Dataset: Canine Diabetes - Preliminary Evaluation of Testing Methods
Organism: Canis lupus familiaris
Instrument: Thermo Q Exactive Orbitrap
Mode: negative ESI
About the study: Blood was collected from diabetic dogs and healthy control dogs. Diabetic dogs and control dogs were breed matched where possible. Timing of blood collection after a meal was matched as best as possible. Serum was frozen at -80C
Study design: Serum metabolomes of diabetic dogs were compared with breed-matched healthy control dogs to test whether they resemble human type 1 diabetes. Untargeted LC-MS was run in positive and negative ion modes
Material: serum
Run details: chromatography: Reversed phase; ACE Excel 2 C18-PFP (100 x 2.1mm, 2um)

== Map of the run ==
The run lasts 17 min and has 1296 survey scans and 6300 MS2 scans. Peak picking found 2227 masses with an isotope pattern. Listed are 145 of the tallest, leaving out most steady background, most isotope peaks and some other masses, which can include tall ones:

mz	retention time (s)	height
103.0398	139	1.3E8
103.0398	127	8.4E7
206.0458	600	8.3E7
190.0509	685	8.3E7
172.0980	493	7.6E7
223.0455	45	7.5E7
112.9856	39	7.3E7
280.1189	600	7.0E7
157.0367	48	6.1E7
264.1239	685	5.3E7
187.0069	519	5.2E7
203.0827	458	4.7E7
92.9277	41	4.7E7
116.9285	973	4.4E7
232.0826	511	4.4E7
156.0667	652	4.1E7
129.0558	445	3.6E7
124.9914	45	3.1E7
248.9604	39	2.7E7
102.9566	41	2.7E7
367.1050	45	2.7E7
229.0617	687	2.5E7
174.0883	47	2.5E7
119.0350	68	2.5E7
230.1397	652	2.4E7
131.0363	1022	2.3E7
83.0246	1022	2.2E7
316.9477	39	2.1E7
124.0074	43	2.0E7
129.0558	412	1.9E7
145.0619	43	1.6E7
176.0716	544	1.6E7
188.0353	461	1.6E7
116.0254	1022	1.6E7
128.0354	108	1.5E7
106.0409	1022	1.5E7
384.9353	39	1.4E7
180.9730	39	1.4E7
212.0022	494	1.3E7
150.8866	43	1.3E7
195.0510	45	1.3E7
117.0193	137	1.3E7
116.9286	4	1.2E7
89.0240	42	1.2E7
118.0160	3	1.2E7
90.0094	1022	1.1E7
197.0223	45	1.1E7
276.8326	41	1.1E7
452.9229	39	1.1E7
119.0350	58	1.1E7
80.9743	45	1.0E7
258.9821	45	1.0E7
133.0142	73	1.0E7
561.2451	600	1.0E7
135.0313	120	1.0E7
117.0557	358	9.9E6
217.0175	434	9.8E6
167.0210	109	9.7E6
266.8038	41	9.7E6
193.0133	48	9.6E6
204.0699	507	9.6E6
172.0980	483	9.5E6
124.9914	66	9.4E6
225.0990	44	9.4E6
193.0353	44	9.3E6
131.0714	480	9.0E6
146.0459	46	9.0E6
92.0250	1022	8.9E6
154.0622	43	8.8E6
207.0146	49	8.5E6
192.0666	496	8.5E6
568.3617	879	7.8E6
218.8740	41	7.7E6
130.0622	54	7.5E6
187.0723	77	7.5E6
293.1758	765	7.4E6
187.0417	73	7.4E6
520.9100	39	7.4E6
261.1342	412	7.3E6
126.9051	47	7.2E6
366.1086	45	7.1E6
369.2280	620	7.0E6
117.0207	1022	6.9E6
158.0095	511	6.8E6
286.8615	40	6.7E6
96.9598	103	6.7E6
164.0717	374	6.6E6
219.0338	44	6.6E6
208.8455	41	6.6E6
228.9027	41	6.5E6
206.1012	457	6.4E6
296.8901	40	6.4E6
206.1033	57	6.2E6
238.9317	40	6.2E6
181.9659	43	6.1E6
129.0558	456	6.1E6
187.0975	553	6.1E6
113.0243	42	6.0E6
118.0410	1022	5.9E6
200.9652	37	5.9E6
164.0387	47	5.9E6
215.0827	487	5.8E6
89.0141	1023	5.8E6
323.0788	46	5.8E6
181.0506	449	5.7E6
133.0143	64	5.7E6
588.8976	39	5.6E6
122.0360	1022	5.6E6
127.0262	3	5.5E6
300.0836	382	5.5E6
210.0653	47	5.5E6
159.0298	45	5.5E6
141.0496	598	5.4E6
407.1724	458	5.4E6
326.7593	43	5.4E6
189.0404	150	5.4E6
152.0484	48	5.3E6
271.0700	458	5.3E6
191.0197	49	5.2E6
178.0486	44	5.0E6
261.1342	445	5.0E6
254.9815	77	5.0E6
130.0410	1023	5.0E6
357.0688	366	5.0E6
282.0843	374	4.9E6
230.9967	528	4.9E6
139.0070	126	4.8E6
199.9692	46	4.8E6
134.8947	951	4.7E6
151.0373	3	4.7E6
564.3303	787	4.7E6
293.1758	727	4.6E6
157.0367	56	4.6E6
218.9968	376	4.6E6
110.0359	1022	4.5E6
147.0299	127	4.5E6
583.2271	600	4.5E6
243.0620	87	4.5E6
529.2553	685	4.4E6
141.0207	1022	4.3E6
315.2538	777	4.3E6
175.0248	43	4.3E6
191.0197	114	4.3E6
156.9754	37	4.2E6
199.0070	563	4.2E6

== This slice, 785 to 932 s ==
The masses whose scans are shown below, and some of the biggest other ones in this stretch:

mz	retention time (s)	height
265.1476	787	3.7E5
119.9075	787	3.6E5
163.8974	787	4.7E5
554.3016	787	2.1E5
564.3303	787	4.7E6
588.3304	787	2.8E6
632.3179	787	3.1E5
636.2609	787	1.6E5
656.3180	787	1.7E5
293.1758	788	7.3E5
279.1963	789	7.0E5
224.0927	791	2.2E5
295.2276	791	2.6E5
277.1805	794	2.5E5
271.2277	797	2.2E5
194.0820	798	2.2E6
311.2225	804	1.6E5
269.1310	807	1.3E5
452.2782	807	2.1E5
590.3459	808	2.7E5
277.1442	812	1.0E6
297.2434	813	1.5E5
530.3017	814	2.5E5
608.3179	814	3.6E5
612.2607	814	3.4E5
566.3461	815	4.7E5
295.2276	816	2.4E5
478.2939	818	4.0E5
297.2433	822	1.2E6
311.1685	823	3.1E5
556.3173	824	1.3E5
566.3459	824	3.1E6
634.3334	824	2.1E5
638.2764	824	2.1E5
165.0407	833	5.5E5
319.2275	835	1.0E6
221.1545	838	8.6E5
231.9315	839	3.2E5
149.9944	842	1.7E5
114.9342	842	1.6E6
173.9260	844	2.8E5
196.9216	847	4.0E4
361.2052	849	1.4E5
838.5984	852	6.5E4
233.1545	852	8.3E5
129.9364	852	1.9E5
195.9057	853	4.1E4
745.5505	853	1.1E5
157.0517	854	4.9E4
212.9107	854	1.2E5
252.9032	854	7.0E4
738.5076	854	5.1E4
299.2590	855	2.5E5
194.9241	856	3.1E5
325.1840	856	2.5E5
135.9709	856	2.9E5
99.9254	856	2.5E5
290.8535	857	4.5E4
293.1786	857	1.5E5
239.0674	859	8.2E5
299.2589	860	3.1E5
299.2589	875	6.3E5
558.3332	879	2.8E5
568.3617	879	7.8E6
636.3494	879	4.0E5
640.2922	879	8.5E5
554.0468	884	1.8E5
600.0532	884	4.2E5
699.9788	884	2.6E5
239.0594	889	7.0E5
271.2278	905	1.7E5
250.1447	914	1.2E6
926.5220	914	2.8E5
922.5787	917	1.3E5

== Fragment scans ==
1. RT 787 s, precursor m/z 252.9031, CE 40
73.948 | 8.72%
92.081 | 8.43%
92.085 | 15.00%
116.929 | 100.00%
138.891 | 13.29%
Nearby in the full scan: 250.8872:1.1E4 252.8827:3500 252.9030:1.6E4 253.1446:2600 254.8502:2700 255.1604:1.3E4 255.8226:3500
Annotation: Reads as inorganic or metal-containing ion. Estimated probability 0.80.

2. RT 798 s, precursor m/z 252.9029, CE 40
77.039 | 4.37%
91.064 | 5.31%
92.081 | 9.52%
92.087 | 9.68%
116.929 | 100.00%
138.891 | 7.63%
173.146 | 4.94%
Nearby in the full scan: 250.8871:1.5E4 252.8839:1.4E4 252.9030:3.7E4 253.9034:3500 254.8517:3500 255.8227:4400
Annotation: Reads as inorganic or metal-containing ion. Estimated probability 0.80.

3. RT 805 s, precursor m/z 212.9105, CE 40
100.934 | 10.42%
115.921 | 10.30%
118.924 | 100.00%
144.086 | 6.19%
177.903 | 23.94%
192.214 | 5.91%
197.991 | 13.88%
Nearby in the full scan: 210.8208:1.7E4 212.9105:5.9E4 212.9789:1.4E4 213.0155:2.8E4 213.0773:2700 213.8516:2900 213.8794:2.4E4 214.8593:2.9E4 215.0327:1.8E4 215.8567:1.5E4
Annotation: Reads as inorganic or metal-containing ion. Estimated probability 0.80.

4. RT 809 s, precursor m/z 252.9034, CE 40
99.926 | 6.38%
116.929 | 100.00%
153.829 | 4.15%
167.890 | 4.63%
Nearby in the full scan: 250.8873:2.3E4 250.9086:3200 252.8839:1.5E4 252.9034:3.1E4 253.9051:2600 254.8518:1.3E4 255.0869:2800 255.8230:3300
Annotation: Reads as inorganic or metal-containing ion. Estimated probability 0.65.

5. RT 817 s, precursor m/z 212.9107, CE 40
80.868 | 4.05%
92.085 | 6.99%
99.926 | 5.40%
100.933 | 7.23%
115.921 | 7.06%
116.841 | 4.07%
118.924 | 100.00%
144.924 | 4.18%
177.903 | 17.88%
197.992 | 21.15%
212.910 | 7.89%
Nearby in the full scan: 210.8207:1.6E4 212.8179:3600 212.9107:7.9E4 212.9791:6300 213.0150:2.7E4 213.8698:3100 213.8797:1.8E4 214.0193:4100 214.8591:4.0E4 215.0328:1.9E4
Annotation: Reads as inorganic or metal-containing ion. Estimated probability 0.80.

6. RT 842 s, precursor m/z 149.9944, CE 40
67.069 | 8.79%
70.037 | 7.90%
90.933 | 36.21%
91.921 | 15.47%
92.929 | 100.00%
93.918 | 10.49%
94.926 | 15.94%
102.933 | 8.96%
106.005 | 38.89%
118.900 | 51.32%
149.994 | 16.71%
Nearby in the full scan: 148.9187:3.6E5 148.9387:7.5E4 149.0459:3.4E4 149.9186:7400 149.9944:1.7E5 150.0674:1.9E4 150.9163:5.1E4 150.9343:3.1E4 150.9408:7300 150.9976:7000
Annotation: Reads as inorganic or metal-containing ion. Estimated probability 0.80.

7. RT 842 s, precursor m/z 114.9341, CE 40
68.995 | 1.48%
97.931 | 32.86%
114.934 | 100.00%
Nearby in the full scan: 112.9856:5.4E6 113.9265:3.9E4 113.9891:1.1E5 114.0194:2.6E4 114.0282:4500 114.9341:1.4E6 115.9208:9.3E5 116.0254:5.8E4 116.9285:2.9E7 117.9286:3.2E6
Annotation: Reads as inorganic or metal-containing ion. This scan alone may not settle the call. Estimated probability 0.78.

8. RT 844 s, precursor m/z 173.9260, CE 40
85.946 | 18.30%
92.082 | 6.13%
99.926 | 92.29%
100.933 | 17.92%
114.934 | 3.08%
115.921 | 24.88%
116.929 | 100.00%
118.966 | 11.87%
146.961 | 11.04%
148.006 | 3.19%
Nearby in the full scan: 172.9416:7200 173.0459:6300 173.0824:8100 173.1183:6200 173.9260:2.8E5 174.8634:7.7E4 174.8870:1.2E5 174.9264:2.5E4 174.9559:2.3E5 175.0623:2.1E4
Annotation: Reads as inorganic or metal-containing ion. Estimated probability 0.80.

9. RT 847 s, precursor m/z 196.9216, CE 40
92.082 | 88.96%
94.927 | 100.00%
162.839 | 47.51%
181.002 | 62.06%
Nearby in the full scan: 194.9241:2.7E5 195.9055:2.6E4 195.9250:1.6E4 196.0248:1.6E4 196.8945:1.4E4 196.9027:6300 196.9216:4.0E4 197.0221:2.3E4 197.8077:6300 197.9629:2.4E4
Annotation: Reads as inorganic or metal-containing ion. Estimated probability 0.80. The spectrum may be mixed.

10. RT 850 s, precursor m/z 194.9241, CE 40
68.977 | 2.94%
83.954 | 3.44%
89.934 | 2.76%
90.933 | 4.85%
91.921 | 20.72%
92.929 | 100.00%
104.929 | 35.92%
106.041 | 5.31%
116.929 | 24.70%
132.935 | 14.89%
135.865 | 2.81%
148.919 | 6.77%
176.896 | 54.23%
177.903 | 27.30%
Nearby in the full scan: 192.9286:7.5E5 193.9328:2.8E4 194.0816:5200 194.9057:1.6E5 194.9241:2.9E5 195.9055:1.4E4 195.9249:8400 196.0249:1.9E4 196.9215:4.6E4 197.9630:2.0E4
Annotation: Reads as inorganic or metal-containing ion. Estimated probability 0.80.

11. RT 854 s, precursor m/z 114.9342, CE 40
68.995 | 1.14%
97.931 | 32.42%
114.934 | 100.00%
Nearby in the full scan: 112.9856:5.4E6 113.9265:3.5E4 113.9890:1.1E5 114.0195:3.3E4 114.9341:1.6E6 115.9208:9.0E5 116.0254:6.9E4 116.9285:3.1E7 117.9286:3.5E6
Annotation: Reads as inorganic or metal-containing ion. This scan alone may not settle the call. Estimated probability 0.78.

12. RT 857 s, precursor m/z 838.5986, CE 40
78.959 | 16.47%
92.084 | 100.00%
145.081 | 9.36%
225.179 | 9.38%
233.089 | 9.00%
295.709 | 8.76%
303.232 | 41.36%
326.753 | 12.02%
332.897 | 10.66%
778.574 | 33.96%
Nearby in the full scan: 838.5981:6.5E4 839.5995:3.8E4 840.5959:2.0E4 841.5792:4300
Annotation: Tentative composition C47H85NO9P-. This scan alone may not settle the call. Much of the strong signal is not assigned to this ion.

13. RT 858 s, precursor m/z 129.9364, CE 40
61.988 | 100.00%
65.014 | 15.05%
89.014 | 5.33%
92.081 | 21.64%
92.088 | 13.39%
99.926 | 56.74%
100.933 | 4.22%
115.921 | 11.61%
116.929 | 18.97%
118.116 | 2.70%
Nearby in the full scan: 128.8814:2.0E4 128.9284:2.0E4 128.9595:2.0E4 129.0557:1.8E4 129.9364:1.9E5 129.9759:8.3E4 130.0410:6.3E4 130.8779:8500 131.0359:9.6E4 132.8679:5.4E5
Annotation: Reads as inorganic or metal-containing ion. Estimated probability 0.80.

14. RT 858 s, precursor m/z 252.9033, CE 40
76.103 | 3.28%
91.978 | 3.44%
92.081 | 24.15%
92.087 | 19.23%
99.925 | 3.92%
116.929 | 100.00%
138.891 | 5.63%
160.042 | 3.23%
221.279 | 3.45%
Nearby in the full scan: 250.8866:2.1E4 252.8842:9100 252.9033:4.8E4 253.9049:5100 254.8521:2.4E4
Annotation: Reads as inorganic or metal-containing ion. Estimated probability 0.80.

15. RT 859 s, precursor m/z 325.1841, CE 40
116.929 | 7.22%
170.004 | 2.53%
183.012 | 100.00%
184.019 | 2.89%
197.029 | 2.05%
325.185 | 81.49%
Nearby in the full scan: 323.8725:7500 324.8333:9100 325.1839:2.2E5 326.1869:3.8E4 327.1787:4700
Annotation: Tentatively 4-dodecan-6-ylbenzenesulfonic acid, CCCCCCC(CCCCC)c1ccc(S(=O)(=O)O)cc1 or a related isomer (C18H30O3S, [M-H]-). Estimated probability 0.52.

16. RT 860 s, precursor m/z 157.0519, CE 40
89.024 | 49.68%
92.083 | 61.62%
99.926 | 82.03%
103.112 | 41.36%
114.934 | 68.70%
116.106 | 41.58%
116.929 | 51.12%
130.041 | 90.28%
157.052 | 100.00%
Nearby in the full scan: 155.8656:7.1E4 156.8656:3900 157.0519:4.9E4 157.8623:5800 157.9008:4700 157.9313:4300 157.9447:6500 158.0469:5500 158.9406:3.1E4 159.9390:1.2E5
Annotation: Neutral losses: HCN to 130.041. Tentative composition C8H5N4-. Much of the strong signal is not assigned to this ion.

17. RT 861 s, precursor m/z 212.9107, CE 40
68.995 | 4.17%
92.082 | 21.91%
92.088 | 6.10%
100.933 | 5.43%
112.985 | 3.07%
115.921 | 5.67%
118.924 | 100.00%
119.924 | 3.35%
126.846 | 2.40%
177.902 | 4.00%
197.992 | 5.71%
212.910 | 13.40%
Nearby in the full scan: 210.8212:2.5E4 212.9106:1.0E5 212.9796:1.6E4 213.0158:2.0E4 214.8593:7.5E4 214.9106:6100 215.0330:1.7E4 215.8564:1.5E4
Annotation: Reads as inorganic or metal-containing ion. Estimated probability 0.80.

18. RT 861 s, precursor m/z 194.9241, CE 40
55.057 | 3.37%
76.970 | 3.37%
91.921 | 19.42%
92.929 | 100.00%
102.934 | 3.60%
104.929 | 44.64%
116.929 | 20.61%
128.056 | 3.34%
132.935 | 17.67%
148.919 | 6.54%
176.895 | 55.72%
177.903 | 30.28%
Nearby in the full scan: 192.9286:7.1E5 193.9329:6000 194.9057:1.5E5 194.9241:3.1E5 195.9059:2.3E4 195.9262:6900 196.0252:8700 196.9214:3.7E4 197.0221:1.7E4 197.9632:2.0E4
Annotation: Reads as inorganic or metal-containing ion. Estimated probability 0.80.

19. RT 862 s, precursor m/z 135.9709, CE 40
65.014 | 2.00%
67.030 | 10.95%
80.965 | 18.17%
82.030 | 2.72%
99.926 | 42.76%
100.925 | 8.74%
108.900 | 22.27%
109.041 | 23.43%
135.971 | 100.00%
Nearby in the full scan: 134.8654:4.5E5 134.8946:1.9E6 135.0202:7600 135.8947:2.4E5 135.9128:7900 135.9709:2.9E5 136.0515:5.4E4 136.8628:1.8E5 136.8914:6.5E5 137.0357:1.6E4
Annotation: Ion C2H2NO4S-, likely [M-H]- of C2H3NO4S; structure open. The spectrum may be mixed.

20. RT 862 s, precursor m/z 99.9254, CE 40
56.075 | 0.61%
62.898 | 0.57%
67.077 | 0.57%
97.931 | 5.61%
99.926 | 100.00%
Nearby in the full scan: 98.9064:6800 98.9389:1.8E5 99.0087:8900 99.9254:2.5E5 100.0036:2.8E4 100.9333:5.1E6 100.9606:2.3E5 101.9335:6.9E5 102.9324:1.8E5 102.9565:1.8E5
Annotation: Reads as inorganic or metal-containing ion. Estimated probability 0.65.

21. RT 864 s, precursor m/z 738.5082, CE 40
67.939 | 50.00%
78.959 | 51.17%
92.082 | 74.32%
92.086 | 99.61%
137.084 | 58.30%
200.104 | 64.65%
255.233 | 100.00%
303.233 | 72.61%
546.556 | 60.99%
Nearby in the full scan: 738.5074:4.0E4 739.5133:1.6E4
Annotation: Fragments: 303.233 C20H31O2-, 255.233 C16H31O2-, 78.959 O3P-. Likely the lipid PE 36:4 (C41H74NO8P, [M-H]-).

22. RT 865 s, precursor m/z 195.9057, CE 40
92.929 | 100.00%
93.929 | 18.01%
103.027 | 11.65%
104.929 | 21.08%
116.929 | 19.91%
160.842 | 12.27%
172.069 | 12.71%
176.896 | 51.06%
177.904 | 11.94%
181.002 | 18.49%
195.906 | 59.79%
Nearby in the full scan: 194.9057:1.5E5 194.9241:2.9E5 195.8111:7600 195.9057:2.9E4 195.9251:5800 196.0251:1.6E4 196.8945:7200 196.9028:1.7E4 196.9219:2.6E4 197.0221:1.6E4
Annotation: Reads as inorganic or metal-containing ion. Estimated probability 0.80. The spectrum may be mixed.

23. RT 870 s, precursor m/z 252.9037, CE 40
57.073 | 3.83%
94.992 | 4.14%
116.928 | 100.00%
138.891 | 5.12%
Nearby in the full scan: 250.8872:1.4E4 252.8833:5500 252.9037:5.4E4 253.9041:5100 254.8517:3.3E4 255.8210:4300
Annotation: Reads as inorganic or metal-containing ion. Estimated probability 0.65.

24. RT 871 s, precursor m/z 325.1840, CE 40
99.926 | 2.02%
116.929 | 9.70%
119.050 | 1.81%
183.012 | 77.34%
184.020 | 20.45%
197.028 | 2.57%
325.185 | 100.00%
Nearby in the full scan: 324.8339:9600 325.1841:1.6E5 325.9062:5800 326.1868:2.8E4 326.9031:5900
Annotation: Tentatively 4-dodecan-6-ylbenzenesulfonic acid, CCCCCCC(CCCCC)c1ccc(S(=O)(=O)O)cc1 or a related isomer (C18H30O3S, [M-H]-). Estimated probability 0.51. Likely class: Benzene and substituted derivatives.

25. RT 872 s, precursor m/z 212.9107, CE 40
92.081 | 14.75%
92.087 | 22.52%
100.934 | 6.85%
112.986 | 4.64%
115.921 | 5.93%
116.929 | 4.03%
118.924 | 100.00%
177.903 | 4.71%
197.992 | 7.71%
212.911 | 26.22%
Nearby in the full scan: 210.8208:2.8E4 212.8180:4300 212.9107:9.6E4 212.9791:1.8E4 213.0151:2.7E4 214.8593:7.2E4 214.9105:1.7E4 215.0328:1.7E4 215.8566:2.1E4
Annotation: Reads as inorganic or metal-containing ion. This scan alone may not settle the call. Estimated probability 0.78.

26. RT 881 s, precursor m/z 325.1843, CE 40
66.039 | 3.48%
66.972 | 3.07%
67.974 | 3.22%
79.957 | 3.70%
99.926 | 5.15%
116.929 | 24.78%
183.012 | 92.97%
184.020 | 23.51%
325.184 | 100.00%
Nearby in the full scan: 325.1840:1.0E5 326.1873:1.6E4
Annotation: Ion C18H29O3S-, likely [M-H]- of C18H30O3S; structure open. Estimated probability 0.96.
Structure candidates for C18H30O3S [M-H]-, most likely first:
4-dodecan-3-ylbenzenesulfonic acid, CCCCCCCCCC(CC)c1ccc(S(=O)(=O)O)cc1 0.18
4-dodecan-2-ylbenzenesulfonic acid, CCCCCCCCCCC(C)c1ccc(S(=O)(=O)O)cc1 0.10
Dodecylbenzenesulfonic acid, CCCCCCCCCCCCc1ccc(S(=O)(=O)O)cc1 0.08
4-dodecan-4-ylbenzenesulfonic acid, CCCCCCCCC(CCC)c1ccc(S(=O)(=O)O)cc1 0.03
not listed 0.61

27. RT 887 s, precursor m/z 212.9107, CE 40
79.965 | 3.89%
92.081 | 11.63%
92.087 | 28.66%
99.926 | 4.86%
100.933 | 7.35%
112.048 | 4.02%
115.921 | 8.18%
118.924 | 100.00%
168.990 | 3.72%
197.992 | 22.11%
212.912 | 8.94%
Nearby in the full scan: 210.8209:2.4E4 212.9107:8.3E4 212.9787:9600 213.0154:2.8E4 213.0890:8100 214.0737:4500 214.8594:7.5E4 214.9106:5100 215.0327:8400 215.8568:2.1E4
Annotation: Reads as inorganic or metal-containing ion. This scan alone may not settle the call. Estimated probability 0.78.

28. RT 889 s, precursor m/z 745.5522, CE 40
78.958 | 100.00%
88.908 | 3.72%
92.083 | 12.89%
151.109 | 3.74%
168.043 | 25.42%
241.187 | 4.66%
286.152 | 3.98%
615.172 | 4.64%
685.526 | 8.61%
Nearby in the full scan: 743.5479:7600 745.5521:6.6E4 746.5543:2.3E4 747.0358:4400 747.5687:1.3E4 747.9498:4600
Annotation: Peaks explained: 168.043 C4H11NO4P-, 78.958 O3P-. Ion C40H78N2O8P-, likely [M+HCOO]- of C39H77N2O6P; structure open. Estimated probability 0.97.

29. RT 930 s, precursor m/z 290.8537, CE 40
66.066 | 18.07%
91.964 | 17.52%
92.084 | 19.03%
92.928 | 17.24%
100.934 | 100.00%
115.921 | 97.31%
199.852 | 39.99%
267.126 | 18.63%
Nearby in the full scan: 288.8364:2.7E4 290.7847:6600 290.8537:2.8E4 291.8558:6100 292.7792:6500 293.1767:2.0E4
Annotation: Reads as inorganic or metal-containing ion. Estimated probability 0.80.

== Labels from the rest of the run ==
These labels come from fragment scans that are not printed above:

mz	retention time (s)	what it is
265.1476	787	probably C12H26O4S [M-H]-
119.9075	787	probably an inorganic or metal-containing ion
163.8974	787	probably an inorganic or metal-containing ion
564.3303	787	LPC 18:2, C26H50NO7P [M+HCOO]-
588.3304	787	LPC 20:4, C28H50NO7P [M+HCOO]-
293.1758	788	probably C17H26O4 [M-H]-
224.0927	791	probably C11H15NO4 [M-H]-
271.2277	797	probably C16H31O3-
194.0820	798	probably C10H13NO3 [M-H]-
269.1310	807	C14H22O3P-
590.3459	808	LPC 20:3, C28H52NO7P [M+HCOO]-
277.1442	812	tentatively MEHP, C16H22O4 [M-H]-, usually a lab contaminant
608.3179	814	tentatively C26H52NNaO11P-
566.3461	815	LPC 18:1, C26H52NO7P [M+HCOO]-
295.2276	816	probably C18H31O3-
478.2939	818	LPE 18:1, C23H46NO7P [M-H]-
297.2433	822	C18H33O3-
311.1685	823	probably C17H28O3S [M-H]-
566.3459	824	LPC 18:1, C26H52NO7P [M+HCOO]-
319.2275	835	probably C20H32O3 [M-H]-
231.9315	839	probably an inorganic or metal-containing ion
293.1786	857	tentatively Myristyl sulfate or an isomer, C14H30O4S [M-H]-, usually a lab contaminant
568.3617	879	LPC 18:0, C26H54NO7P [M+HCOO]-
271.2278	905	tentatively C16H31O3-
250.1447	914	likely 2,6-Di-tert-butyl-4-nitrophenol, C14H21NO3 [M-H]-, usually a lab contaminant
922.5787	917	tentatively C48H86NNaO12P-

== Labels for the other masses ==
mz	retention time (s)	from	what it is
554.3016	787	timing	probably [M+Cl]- of the molecule that gives 564.3303 (LPC 18:2)
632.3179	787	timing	probably [M+HCOO+HCOONa]- of the molecule that gives 564.3303 (LPC 18:2)
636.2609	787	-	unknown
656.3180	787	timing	probably [M+HCOO+HCOONa]- of the molecule that gives 588.3304 (LPC 20:4)
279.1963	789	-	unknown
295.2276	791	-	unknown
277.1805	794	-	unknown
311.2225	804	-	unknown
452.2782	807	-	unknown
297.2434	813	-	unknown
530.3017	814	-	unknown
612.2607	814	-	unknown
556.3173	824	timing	probably [M+Cl]- of the molecule that gives 566.3459 (LPC 18:1)
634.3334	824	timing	probably [M+HCOO+HCOONa]- of the molecule that gives 566.3459 (LPC 18:1)
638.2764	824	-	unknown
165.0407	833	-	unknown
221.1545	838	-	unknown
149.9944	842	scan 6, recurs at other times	probably an inorganic or metal-containing ion (perhaps background, or a peak's tail)
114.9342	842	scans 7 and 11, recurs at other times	probably an inorganic or metal-containing ion (perhaps background, or a peak's tail)
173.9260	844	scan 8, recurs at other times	probably an inorganic or metal-containing ion (perhaps background, or a peak's tail)
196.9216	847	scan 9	probably an inorganic or metal-containing ion
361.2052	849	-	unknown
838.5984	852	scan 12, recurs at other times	tentatively C47H85NO9P- (the spectrum may be mixed) (perhaps background, or a peak's tail)
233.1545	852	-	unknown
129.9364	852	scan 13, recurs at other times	probably an inorganic or metal-containing ion (perhaps background, or a peak's tail)
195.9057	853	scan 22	probably an inorganic or metal-containing ion
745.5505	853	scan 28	probably C39H77N2O6P [M+HCOO]-
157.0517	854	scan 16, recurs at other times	tentatively C8H5N4- (the spectrum may be mixed) (perhaps background, or a peak's tail)
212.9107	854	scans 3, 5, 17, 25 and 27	probably an inorganic or metal-containing ion
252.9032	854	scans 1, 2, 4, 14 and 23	probably an inorganic or metal-containing ion
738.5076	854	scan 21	likely PE 36:4, C41H74NO8P [M-H]-
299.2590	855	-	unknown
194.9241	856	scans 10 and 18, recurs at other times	probably an inorganic or metal-containing ion (perhaps background, or a peak's tail)
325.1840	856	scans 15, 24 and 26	tentatively 4-dodecan-6-ylbenzenesulfonic acid or an isomer, C18H30O3S [M-H]-, usually a lab contaminant
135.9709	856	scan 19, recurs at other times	probably C2H3NO4S [M-H]- (the spectrum may be mixed) (perhaps background, or a peak's tail)
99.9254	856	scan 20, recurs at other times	probably an inorganic or metal-containing ion (perhaps background, or a peak's tail)
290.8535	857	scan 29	probably an inorganic or metal-containing ion
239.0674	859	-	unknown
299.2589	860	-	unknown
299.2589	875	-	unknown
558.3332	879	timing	probably [M+Cl]- of the molecule that gives 568.3617 (LPC 18:0)
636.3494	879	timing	probably [M+HCOO+HCOONa]- of the molecule that gives 568.3617 (LPC 18:0)
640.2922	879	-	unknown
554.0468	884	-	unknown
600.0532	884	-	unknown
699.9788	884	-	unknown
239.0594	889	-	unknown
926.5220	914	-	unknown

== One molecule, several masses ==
- At 787 s, 3 masses probably come from one molecule, LPC 18:2 (C26H50NO7P): 564.3303 [M+HCOO]-, 554.3016 [M+Cl]- and 632.3179 [M+HCOO+HCOONa]-.
- At 787 s, 2 masses probably come from one molecule, LPC 20:4 (C28H50NO7P): 588.3304 [M+HCOO]- and 656.3180 [M+HCOO+HCOONa]-.
- At 824 s, 3 masses probably come from one molecule, LPC 18:1 (C26H52NO7P): 566.3459 [M+HCOO]-, 556.3173 [M+Cl]- and 634.3334 [M+HCOO+HCOONa]-.
- At 879 s, 3 masses probably come from one molecule, LPC 18:0 (C26H54NO7P): 568.3617 [M+HCOO]-, 558.3332 [M+Cl]- and 636.3494 [M+HCOO+HCOONa]-.